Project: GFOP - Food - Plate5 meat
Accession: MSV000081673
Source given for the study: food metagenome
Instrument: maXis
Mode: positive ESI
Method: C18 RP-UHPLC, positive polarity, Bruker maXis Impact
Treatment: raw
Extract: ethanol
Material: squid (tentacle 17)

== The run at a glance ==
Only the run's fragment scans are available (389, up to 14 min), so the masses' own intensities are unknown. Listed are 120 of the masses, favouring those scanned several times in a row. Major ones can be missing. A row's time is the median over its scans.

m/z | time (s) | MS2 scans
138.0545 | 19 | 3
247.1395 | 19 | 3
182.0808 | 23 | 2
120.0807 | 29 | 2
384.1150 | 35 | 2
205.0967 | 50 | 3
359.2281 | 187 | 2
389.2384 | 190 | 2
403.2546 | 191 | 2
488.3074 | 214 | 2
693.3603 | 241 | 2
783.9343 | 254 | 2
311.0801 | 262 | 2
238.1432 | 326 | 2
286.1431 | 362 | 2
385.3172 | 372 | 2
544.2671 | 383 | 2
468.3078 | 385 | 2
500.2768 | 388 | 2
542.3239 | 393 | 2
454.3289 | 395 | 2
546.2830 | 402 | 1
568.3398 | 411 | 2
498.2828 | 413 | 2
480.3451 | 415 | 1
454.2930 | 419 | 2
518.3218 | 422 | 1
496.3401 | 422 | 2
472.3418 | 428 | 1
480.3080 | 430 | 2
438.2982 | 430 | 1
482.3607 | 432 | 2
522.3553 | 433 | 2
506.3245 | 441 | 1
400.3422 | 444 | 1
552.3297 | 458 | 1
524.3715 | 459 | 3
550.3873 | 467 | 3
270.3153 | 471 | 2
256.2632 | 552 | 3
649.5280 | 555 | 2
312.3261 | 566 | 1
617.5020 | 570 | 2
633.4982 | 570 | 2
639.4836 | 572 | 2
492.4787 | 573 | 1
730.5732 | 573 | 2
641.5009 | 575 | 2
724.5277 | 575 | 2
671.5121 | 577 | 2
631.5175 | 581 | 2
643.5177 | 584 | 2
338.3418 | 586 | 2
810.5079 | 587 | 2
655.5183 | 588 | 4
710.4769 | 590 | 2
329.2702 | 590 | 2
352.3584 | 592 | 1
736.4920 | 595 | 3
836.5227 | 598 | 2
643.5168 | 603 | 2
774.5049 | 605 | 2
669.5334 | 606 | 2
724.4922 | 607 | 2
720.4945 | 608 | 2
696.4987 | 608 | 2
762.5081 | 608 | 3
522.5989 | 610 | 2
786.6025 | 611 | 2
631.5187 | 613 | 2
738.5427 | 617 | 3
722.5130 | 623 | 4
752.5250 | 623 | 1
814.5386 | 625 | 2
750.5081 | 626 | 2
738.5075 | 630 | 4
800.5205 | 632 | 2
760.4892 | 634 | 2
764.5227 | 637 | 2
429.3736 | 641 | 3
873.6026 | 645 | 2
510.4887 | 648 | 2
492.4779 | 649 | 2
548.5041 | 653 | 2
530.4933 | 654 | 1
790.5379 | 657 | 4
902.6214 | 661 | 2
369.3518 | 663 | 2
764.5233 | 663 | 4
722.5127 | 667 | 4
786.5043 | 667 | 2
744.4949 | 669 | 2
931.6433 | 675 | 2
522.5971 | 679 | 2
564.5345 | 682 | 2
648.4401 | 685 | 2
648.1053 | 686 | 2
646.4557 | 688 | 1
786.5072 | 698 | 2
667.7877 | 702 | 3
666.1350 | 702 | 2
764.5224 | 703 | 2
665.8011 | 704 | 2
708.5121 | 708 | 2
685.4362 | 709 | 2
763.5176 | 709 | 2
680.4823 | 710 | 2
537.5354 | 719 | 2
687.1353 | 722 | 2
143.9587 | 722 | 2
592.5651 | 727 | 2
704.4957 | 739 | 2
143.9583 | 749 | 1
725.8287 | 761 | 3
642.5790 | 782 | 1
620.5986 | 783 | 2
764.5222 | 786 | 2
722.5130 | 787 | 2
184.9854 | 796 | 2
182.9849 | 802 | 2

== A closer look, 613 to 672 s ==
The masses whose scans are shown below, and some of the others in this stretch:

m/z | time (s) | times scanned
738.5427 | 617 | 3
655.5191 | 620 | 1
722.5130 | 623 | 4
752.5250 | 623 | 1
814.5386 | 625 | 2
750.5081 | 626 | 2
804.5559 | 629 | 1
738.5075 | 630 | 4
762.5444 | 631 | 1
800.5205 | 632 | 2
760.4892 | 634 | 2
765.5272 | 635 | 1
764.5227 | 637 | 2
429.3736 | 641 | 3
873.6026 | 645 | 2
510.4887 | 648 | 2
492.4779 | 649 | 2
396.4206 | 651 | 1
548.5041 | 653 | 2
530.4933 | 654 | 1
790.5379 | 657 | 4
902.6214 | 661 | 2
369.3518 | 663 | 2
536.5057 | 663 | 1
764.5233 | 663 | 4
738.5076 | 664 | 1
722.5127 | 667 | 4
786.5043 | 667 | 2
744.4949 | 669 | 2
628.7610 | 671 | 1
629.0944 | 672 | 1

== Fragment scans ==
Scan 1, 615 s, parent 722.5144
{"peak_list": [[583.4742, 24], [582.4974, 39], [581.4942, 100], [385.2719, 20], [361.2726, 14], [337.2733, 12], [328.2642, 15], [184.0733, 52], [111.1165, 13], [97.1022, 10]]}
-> Ion formula C41H73NO7P+; adduct and structure open. (p = 0.99). Likely class: Glycerophospholipids.
Peaks:
  111.1165: C8H15+
  184.0733: C5H15NO4P+
  328.2642: C22H34NO+
  337.2733: C21H37O3+
  361.2726: C23H37O3+
  385.2719: C18H42O6P+
  581.4942: C39H65O3+
  583.4742: C38H63O4+

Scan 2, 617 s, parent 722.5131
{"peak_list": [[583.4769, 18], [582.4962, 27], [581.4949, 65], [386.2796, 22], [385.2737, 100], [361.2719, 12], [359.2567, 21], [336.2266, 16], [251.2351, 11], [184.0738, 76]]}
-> Ion formula C41H73NO7P+; adduct and structure open. (p = 0.99).
Peaks:
  184.0738: C5H15NO4P+
  359.2567: C23H35O3+
  385.2737: C25H37O3+
  581.4949: C39H65O3+

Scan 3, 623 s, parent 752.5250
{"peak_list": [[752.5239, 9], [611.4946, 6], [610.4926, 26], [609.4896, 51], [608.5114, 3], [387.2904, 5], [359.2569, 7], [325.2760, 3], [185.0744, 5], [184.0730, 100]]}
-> [M+H]+ of PC 34:5, C42H74NO8P (rule-based lipid annotation).
Peaks:
  184.0730: C5H15NO4P+
  359.2569: C23H35O3+
  387.2904: C25H39O3+
  609.4896: C40H65O4+
  752.5239: C42H75NO8P+ (precursor)

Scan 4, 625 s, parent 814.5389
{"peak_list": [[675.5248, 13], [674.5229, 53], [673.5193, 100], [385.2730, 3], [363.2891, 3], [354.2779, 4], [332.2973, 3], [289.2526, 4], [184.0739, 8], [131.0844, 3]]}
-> Ion formula C47H77NO8P+; adduct and structure open. (p = 0.99).
Peaks:
  184.0739: C5H15NO4P+
  289.2526: C20H33O+
  673.5193: C45H69O4+

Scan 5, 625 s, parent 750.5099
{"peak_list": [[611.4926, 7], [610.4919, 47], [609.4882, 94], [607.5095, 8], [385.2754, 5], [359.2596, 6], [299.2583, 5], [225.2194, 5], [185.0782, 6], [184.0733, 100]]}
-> Ion formula C42H73NO8P+; adduct and structure open. (p = 0.99).
Peaks:
  184.0733: C5H15NO4P+
  299.2583: C18H35O3+
  359.2596: C23H35O3+
  385.2754: C25H37O3+
  607.5095: C41H67O3+
  609.4882: C40H65O4+

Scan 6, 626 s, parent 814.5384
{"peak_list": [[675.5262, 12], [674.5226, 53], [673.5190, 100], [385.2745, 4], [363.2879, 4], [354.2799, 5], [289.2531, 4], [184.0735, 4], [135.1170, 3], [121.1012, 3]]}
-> PE 42:9, C47H76NO8P, [M+H]+; phosphatidylethanolamine by its class-specific fragments. Only the total of carbons and double bonds is known.
Peaks:
  289.2531: C20H33O+
  354.2799: C24H36NO+
  363.2879: C23H39O3+
  673.5190: C45H69O4+

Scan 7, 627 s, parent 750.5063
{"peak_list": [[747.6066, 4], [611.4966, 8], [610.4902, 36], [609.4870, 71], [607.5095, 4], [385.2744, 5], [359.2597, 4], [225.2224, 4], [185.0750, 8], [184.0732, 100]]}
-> Ion formula C42H73NO8P+; adduct and structure open. (p = 0.99). Likely class: Glycerophospholipids.
Peaks:
  184.0732: C5H15NO4P+
  385.2744: C25H37O3+
  607.5095: C41H67O3+
  609.4870: C40H65O4+

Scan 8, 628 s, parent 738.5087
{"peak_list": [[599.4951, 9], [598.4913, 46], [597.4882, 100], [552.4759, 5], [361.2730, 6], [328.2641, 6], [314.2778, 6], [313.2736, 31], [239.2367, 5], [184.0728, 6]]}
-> Ion formula C41H73NO8P+; adduct and structure open. (p = 1.00).
Peaks:
  184.0728: C5H15NO4P+
  239.2367: C16H31O+
  313.2736: C19H37O3+
  328.2641: C22H34NO+
  361.2730: C23H37O3+
  597.4882: C39H65O4+

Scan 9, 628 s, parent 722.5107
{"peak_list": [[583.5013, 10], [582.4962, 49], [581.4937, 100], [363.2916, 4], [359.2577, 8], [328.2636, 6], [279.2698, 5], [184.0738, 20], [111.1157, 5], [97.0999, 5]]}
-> Ion formula C41H73NO7P+; adduct and structure open. (p = 0.99). Likely class: Glycerophospholipids.
Peaks:
  184.0738: C5H15NO4P+
  328.2636: C22H34NO+
  359.2577: C23H35O3+
  581.4937: C39H65O3+

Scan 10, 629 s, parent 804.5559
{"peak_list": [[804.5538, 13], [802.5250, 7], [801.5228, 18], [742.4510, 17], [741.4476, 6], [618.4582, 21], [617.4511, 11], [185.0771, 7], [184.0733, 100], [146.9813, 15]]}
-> C46H79NO8P+; most likely C46H78NO8P as [M+H]+. No structure assigned. (p = 1.00). Likely class: Glycerophospholipids.
Peaks:
  184.0733: C5H15NO4P+
  804.5538: C46H79NO8P+ (precursor)

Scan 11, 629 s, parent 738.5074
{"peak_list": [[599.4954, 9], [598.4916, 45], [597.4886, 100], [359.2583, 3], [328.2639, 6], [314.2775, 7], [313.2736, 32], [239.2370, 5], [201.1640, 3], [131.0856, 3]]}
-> Lipid: PE 36:5 (C41H72NO8P, [M+H]+). Sum composition; the individual chains are not resolved.
Peaks:
  239.2370: C16H31O+
  313.2736: C19H37O3+
  328.2639: C22H34NO+
  597.4886: C39H65O4+

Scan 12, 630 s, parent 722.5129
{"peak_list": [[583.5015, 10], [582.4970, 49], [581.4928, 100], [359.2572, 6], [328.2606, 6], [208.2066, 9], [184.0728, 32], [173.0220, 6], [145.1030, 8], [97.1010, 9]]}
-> Ion formula C41H73NO7P+; adduct and structure open. (p = 0.99).
Peaks:
  97.1010: C7H13+
  173.0220: C3H10O6P+
  184.0728: C5H15NO4P+
  208.2066: C14H26N+
  359.2572: C23H35O3+
  581.4928: C39H65O3+

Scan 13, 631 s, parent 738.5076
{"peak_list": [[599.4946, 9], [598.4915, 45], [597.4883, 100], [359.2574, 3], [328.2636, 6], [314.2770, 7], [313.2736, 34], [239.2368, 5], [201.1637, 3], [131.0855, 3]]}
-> Fragments are those of a phosphatidylethanolamine. Mass fits PE 36:5, C41H72NO8P, as [M+H]+. Only the total of carbons and double bonds is known.
Peaks:
  239.2368: C16H31O+
  313.2736: C19H37O3+
  328.2636: C22H34NO+
  597.4883: C39H65O4+

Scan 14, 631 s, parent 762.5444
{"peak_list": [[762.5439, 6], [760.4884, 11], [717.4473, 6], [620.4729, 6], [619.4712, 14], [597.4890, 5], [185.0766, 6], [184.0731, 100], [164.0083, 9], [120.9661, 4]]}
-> Lipid: PC O-36:7 (C44H76NO7P, [M+H]+).
Peaks:
  184.0731: C5H15NO4P+
  597.4890: C39H65O4+
  762.5439: C44H77NO7P+ (precursor)

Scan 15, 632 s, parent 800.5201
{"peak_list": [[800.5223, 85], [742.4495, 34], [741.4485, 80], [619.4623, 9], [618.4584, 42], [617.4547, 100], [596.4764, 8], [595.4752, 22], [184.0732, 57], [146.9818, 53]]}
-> C44H76NNaO8P+; most likely C44H76NO8P as [M+Na]+. No structure assigned. (p = 0.96). Likely class: Glycerophospholipids.
Peaks:
  146.9818: C2H5NaO4P+
  741.4485: C41H67NaO8P+ loss of C3H9N
  800.5223: C44H76NNaO8P+ (precursor)

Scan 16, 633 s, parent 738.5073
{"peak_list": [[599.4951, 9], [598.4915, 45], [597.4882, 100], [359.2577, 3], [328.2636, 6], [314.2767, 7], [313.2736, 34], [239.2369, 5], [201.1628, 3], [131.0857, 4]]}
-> PE 36:5, C41H72NO8P, [M+H]+; phosphatidylethanolamine by its class-specific fragments. Sum composition; the individual chains are not resolved.
Peaks:
  239.2369: C16H31O+
  313.2736: C19H37O3+
  328.2636: C22H34NO+
  597.4882: C39H65O4+

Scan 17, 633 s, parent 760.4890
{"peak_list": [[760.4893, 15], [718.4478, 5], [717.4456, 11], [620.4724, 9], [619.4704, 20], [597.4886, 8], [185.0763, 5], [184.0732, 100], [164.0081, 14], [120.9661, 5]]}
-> Elutes with scan 11, and together they fit one molecule, C41H72NO8P, as [M+H]+ there and [M+Na]+ here. That would make the ion C41H72NNaO8P+.
Peaks:
  164.0081: C2H8NNaO4P+
  597.4886: C39H65O4+
  717.4456: C39H67NaO8P+ loss of C2H5N
  760.4893: C41H72NNaO8P+ (precursor)

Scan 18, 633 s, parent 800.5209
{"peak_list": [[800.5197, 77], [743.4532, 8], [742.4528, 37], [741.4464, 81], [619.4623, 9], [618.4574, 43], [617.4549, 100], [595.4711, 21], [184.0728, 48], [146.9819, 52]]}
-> C44H76NNaO8P+; most likely C44H76NO8P as [M+Na]+. No structure assigned. (p = 0.96).
Peaks:
  146.9819: C2H5NaO4P+
  741.4464: C41H67NaO8P+ loss of C3H9N
  742.4528: C41H68NaO8P+•
  800.5197: C44H76NNaO8P+ (precursor)

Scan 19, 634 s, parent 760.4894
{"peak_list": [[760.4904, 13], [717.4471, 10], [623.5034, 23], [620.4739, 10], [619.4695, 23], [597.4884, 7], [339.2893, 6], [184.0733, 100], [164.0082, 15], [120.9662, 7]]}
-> Comes out with scan 11, and the two masses fit one molecule, C41H72NO8P, as [M+H]+ there and [M+Na]+ here. The ion is then C41H72NNaO8P+.
Peaks:
  164.0082: C2H8NNaO4P+
  339.2893: C21H39O3+
  597.4884: C39H65O4+
  619.4695: C39H64NaO4+
  717.4471: C39H67NaO8P+ loss of C2H5N
  760.4904: C41H72NNaO8P+ (precursor)

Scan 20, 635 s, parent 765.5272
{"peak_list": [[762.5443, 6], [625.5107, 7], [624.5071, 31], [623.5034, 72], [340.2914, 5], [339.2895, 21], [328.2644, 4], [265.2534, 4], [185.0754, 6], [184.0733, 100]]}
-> Best ion formula, uncertain: C43H75NO8P+. The selected precursor is its M+1 isotope peak. (p = 0.83)

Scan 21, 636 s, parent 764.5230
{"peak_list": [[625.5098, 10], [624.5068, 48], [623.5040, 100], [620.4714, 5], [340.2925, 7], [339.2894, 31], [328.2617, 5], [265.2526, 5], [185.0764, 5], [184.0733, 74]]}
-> Ion formula C43H75NO8P+; adduct and structure open. (p = 0.99).
Peaks:
  184.0733: C5H15NO4P+
  265.2526: C18H33O+
  339.2894: C21H39O3+
  623.5040: C41H67O4+

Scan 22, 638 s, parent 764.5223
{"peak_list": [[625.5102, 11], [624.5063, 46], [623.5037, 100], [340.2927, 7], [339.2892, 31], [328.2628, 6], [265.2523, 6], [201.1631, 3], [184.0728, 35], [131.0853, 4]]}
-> Ion formula C43H75NO8P+; adduct and structure open. (p = 0.99).
Peaks:
  131.0853: C10H11+
  184.0728: C5H15NO4P+
  265.2523: C18H33O+
  328.2628: C22H34NO+
  339.2892: C21H39O3+
  623.5037: C41H67O4+

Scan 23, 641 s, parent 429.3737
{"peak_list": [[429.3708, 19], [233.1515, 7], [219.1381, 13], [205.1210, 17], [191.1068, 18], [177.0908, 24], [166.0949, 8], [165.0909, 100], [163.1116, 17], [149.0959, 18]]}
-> Ion formula C29H49O2+; adduct and structure open. (p = 0.99).
Peaks:
  149.0959: C10H13O+
  163.1116: C11H15O+
  165.0909: C10H13O2+
  177.0908: C11H13O2+
  191.1068: C12H15O2+
  219.1381: C14H19O2+
  429.3708: C29H49O2+ (precursor)
Candidates, with the chance of each:
  12% Cc1c(C)c2c(c(C)c1O)C=CC(C)(CCCC(C)CCCC(C)CCCC(C)C)O2 as [M+H]+
  9% Tocopherylquinone, CC1=C(C)C(=O)C(CCC(C)(O)CCCC(C)CCCC(C)CCCC(C)C)=C(C)C1=O as [M+H-H2O]+
  4% Cc1c(C)c2c(c(C)c1O)CCC(C)(CCCC(C)CCCC(C)CCCC(C)(C)O)O2 as [M+H-H2O]+
  3% 13-hydroxy-alpha-tocopherol, Cc1c(C)c2c(c(C)c1O)CCC(C)(CCCC(C)CCCC(C)CCCC(C)CO)O2 as [M+H-H2O]+
  72% not listed

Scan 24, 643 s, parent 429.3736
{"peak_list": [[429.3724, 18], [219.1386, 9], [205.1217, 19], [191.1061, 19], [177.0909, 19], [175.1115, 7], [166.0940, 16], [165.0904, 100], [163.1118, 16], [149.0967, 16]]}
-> Ion formula C29H49O2+; adduct and structure open. (p = 0.99). Likely class: Prenol lipids.
Peaks:
  149.0967: C10H13O+
  163.1118: C11H15O+
  165.0904: C10H13O2+
  175.1115: C12H15O+
  177.0909: C11H13O2+
  191.1061: C12H15O2+
  205.1217: C13H17O2+
  219.1386: C14H19O2+
  429.3724: C29H49O2+ (precursor)

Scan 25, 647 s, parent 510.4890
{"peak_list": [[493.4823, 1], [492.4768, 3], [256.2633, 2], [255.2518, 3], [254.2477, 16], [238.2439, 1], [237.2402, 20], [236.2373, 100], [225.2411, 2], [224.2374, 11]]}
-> Likely the lipid Cer 32:1;O2 (C32H63NO3, [M+H]+). (p = 0.84).
Peaks:
  224.2374: C15H30N+
  236.2373: C16H30N+
  254.2477: C16H32NO+

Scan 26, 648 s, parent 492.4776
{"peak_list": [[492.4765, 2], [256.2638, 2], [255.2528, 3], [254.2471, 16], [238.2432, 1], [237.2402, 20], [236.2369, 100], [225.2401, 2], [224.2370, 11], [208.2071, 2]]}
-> Comes out with scan 25, and the two masses fit one molecule, C32H63NO3, as [M+H]+ there and [M+H-H2O]+ here. A weak lead: Cer 32:1;O2, C32H63NO3, [M+H-H2O]+. (p = 0.67).
Peaks:
  224.2370: C15H30N+
  236.2369: C16H30N+
  254.2471: C16H32NO+
  492.4765: C32H62NO2+ (precursor)

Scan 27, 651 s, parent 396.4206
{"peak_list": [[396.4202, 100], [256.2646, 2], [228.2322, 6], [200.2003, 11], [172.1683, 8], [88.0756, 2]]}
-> C26H54NO+; most likely C26H53NO as [M+H]+. No structure assigned. (p = 0.99).
Peaks:
  88.0756: C4H10NO+
  200.2003: C12H26NO+
  228.2322: C14H30NO+
  256.2646: C16H34NO+
  396.4202: C26H54NO+ (precursor)
Candidates for C26H53NO [M+H]+, with the chance of each:
  14% N-dodecyltetradecanamide, CCCCCCCCCCCCCC(=O)NCCCCCCCCCCCC
  13% N-tetradecyldodecanamide, CCCCCCCCCCCCCCNC(=O)CCCCCCCCCCC
  73% not listed

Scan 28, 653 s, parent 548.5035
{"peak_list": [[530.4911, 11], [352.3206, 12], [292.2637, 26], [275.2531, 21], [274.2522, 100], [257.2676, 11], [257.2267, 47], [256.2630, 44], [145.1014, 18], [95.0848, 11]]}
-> C35H66NO3+; most likely C35H65NO3 as [M+H]+. No structure assigned. (p = 0.98).
Peaks:
  95.0848: C7H11+
  145.1014: C11H13+
  256.2630: C16H34NO+
  257.2267: C19H29+
  274.2522: C19H32N+
  292.2637: C19H34NO+
  352.3206: C22H42NO2+
  530.4911: C35H64NO2+ loss of H2O

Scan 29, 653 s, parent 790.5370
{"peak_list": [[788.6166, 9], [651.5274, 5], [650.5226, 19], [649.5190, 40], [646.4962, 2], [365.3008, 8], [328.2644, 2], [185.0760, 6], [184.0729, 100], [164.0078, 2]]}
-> Ion formula C45H77NO8P+; adduct and structure open. (p = 1.00).
Peaks:
  184.0729: C5H15NO4P+
  649.5190: C43H69O4+

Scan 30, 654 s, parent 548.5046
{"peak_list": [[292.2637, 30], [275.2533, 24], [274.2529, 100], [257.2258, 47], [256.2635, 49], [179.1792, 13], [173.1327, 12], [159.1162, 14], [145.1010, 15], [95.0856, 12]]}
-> C35H66NO3+; most likely C35H65NO3 as [M+H]+. No structure assigned. (p = 0.98).
Peaks:
  95.0856: C7H11+
  145.1010: C11H13+
  159.1162: C12H15+
  173.1327: C13H17+
  179.1792: C13H23+
  256.2635: C16H34NO+
  257.2258: C19H29+
  274.2529: C19H32N+
  292.2637: C19H34NO+

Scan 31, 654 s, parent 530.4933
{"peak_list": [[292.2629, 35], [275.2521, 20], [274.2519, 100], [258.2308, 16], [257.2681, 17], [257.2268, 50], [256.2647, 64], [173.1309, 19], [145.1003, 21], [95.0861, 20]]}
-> Appears at about the same time as scan 28, and the two masses fit one molecule, C35H65NO3, as [M+H]+ there and [M+H-H2O]+ here. A weak lead: Cer 35:3;O2, C35H65NO3, [M+H-H2O]+. (p = 0.58).
Peaks:
  95.0861: C7H11+
  145.1003: C11H13+
  256.2647: C16H34NO+
  257.2268: C19H29+
  274.2519: C19H32N+
  292.2629: C19H34NO+

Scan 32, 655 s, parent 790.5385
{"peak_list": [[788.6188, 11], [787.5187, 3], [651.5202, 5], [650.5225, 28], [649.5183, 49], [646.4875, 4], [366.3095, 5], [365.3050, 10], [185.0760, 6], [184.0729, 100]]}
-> Ion formula C45H77NO8P+; adduct and structure open. (p = 1.00).
Peaks:
  184.0729: C5H15NO4P+
  365.3050: C23H41O3+
  649.5183: C43H69O4+

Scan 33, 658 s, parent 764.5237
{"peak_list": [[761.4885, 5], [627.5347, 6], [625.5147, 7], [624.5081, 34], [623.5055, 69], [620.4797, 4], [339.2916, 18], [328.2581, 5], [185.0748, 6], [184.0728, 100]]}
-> Ion formula C43H75NO8P+; adduct and structure open. (p = 0.99). Likely class: Glycerophospholipids.
Peaks:
  184.0728: C5H15NO4P+
  339.2916: C24H37N+•
  620.4797: C37H67NO4P+
  623.5055: C41H67O4+
  627.5347: C41H71O4+

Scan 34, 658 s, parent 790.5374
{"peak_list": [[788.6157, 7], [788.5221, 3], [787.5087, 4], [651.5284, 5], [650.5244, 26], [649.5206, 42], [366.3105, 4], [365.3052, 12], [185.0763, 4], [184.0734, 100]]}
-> Ion formula C45H77NO8P+; adduct and structure open. (p = 1.00).
Peaks:
  184.0734: C5H15NO4P+
  365.3052: C23H41O3+
  649.5206: C43H69O4+

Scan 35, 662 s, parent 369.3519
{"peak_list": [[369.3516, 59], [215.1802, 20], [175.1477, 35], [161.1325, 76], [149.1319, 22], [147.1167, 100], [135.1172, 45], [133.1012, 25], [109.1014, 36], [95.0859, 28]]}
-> Ion formula C27H45+; adduct and structure open. (p = 1.00).
Peaks:
  95.0859: C7H11+
  109.1014: C8H13+
  133.1012: C10H13+
  135.1172: C10H15+
  147.1167: C11H15+
  149.1319: C11H17+
  161.1325: C12H17+
  175.1477: C13H19+
  215.1802: C16H23+
  369.3516: C27H45+ (precursor)

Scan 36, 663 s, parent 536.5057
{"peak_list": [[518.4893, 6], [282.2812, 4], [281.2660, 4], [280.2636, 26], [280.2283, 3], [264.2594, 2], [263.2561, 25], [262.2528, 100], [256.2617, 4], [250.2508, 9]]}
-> A weak lead: Cer 34:2;O2, C34H65NO3, [M+H]+. (p = 0.54).
Peaks:
  262.2528: C18H32N+
  280.2636: C18H34NO+

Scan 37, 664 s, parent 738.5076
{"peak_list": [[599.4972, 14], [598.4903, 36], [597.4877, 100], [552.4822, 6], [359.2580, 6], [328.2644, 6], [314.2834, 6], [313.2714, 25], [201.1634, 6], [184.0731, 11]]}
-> Ion formula C41H73NO8P+; adduct and structure open. (p = 1.00).
Peaks:
  184.0731: C5H15NO4P+
  201.1634: C15H21+
  314.2834: C22H36N+
  328.2644: C22H34NO+
  359.2580: C23H35O3+
  597.4877: C39H65O4+

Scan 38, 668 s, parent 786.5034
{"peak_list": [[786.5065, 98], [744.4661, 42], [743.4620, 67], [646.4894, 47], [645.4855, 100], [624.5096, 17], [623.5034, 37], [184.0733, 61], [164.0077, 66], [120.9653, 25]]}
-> Ion formula C43H74NNaO8P+; adduct and structure open. (p = 0.98).
Peaks:
  164.0077: C2H8NNaO4P+
  645.4855: C41H66NaO4+
  743.4620: C41H69NaO8P+ loss of C2H5N
  786.5065: C43H74NNaO8P+ (precursor)

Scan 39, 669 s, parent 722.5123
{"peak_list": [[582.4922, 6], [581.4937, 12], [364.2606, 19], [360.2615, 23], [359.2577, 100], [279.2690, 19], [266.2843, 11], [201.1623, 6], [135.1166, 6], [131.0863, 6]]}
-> C41H73NO7P+; most likely C41H72NO7P as [M+H]+. No structure assigned. (p = 1.00). Likely class: Glycerophospholipids.
Peaks:
  131.0863: C10H11+
  135.1166: C10H15+
  266.2843: C18H36N+
  279.2690: C19H35O+
  359.2577: C23H35O3+
  364.2606: C18H39NO4P+
  581.4937: C39H65O3+

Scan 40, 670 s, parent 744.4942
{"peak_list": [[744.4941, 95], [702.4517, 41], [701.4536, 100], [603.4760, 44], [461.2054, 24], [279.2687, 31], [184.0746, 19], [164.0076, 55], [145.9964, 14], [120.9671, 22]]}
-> Comes out with scan 39, and together they fit one molecule, C41H72NO7P, as [M+H]+ there and [M+Na]+ here. So this ion is probably C41H72NNaO7P+.
Peaks:
  164.0076: C2H8NNaO4P+
  279.2687: C19H35O+
  461.2054: C23H35NaO6P+
  701.4536: C39H67NaO7P+ loss of C2H5N
  744.4941: C41H72NNaO7P+ (precursor)

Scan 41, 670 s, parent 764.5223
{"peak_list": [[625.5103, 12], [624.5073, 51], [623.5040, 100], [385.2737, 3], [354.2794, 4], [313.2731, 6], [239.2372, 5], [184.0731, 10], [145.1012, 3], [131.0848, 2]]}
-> Ion formula C43H75NO8P+; adduct and structure open. (p = 0.99).
Peaks:
  184.0731: C5H15NO4P+
  239.2372: C16H31O+
  313.2731: C19H37O3+
  623.5040: C41H67O4+

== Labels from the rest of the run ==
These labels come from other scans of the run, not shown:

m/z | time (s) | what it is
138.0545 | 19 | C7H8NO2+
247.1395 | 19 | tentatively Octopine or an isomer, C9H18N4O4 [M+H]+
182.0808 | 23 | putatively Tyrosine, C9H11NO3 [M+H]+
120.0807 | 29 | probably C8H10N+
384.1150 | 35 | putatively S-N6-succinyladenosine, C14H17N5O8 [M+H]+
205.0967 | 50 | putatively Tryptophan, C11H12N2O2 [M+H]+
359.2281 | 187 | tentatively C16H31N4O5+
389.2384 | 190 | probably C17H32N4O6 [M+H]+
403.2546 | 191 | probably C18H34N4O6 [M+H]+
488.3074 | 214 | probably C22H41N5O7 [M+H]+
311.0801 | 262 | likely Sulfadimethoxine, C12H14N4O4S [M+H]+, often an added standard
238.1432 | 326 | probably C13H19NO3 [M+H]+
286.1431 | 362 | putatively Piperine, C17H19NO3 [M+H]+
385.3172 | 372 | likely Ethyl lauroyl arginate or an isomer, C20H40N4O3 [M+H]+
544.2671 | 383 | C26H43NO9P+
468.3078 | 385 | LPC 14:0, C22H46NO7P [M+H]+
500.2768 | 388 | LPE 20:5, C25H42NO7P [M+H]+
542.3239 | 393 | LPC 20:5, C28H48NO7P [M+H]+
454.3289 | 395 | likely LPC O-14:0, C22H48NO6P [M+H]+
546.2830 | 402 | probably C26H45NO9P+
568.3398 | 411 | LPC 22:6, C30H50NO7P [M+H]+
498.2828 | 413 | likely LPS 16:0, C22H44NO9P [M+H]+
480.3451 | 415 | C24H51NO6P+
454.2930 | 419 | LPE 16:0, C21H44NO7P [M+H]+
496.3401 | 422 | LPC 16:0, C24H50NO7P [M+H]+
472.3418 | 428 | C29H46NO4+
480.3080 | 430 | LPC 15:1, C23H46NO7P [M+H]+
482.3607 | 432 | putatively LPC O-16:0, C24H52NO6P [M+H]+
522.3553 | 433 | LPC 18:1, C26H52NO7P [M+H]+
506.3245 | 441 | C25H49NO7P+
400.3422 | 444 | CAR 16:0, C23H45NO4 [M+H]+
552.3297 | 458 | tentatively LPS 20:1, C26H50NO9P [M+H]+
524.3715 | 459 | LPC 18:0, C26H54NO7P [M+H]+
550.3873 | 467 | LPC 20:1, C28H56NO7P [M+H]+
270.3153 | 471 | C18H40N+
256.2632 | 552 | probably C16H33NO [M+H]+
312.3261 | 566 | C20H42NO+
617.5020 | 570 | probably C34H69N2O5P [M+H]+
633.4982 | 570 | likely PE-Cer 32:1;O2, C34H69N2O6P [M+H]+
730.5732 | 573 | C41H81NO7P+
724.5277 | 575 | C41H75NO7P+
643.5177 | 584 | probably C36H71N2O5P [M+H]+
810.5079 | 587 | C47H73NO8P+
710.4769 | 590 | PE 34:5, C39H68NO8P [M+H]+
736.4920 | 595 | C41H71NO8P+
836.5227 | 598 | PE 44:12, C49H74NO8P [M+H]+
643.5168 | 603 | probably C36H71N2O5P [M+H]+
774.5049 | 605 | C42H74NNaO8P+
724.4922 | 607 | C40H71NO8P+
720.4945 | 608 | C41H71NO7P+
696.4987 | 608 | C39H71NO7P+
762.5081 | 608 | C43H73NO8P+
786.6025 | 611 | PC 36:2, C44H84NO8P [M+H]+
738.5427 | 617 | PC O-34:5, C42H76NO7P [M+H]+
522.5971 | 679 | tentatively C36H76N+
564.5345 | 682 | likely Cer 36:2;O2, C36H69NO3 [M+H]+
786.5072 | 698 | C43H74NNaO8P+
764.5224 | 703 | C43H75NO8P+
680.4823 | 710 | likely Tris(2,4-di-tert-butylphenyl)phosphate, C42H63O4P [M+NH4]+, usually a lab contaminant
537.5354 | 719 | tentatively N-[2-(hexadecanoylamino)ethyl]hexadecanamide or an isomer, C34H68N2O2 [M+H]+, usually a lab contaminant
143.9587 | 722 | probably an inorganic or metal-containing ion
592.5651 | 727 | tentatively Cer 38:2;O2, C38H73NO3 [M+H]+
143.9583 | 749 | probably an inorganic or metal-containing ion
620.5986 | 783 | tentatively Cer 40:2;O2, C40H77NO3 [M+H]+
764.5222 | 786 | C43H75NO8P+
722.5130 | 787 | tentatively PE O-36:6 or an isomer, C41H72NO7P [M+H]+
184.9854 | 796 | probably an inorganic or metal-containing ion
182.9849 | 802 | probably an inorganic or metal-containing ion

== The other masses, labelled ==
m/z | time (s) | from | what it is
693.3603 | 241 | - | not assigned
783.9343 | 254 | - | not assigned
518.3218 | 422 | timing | probably [M+Na]+ of the molecule that gives 496.3401 (LPC 16:0)
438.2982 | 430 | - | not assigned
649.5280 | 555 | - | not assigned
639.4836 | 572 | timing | probably [M+Na]+ of the molecule that gives 617.5020 (C34H69N2O5P)
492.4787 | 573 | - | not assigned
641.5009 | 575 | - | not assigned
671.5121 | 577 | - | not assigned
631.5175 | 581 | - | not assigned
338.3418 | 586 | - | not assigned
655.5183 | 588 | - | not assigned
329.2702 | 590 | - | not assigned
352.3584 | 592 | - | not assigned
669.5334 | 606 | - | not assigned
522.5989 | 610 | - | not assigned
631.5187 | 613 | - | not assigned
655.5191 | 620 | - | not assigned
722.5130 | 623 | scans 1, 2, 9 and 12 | C41H73NO7P+
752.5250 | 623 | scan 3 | PC 34:5, C42H74NO8P [M+H]+
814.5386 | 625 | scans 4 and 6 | PE 42:9, C47H76NO8P [M+H]+
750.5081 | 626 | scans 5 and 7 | C42H73NO8P+
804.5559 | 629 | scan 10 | probably C46H78NO8P [M+H]+
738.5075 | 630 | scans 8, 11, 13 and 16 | PE 36:5, C41H72NO8P [M+H]+
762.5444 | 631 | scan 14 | PC O-36:7, C44H76NO7P [M+H]+
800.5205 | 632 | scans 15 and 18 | probably C44H76NO8P [M+Na]+
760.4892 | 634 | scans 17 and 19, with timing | probably [M+Na]+ of the molecule that gives 738.5075 (PE 36:5)
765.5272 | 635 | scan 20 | perhaps an isotope peak of C43H75NO8P+
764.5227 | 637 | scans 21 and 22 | C43H75NO8P+
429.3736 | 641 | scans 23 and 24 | C29H49O2+
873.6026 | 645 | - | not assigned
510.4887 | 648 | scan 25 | likely Cer 32:1;O2, C32H63NO3 [M+H]+
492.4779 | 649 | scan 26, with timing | probably [M+H-H2O]+ of the molecule that gives 510.4887 (likely Cer 32:1;O2)
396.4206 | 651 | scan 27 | probably C26H53NO [M+H]+
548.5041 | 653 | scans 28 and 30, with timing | probably [M+H]+ of the molecule that gives 530.4933 (tentatively Cer 35:3;O2)
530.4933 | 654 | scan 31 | tentatively Cer 35:3;O2, C35H65NO3 [M+H-H2O]+
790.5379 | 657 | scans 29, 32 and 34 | C45H77NO8P+
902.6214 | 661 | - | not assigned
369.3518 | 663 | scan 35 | C27H45+
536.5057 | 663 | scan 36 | tentatively Cer 34:2;O2, C34H65NO3 [M+H]+
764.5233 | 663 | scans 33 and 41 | C43H75NO8P+
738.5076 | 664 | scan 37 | C41H73NO8P+
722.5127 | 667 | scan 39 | probably C41H72NO7P [M+H]+
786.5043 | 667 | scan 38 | C43H74NNaO8P+
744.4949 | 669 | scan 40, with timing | probably [M+Na]+ of the molecule that gives 722.5127 (C41H72NO7P)
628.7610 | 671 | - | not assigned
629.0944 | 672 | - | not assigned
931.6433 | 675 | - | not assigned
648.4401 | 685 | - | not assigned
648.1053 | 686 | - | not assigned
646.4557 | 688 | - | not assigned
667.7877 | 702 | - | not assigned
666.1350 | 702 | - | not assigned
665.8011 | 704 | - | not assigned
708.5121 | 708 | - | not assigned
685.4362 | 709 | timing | probably [M+Na]+ of the molecule that gives 680.4823 (likely Tris(2,4-di-tert-butylphenyl)phosphate), usually a lab contaminant
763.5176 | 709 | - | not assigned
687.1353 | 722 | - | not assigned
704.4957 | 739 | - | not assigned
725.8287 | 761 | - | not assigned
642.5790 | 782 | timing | probably [M+Na]+ of the molecule that gives 620.5986 (tentatively Cer 40:2;O2)

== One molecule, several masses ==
- At 422 s, 2 masses probably come from one molecule, LPC 16:0 (C24H50NO7P): 496.3401 [M+H]+ and 518.3218 [M+Na]+.
- At 570 s, 2 masses probably come from one molecule, C34H69N2O5P: 617.5020 [M+H]+ and 639.4836 [M+Na]+.
- At 630 s, 2 masses probably come from one molecule, PE 36:5 (C41H72NO8P): 738.5075 [M+H]+ and 760.4892 [M+Na]+.
- At 648 s, 2 masses probably come from one molecule, likely Cer 32:1;O2 (C32H63NO3): 510.4887 [M+H]+ and 492.4779 [M+H-H2O]+.
- At 654 s, 2 masses probably come from one molecule, tentatively Cer 35:3;O2 (C35H65NO3): 530.4933 [M+H-H2O]+ and 548.5041 [M+H]+.
- At 667 s, 2 masses probably come from one molecule, C41H72NO7P: 722.5127 [M+H]+ and 744.4949 [M+Na]+.
- At 710 s, 2 masses probably come from one molecule, likely Tris(2,4-di-tert-butylphenyl)phosphate (C42H63O4P), usually a lab contaminant: 680.4823 [M+NH4]+ and 685.4362 [M+Na]+.
- At 783 s, 2 masses probably come from one molecule, tentatively Cer 40:2;O2 (C40H77NO3): 620.5986 [M+H]+ and 642.5790 [M+Na]+.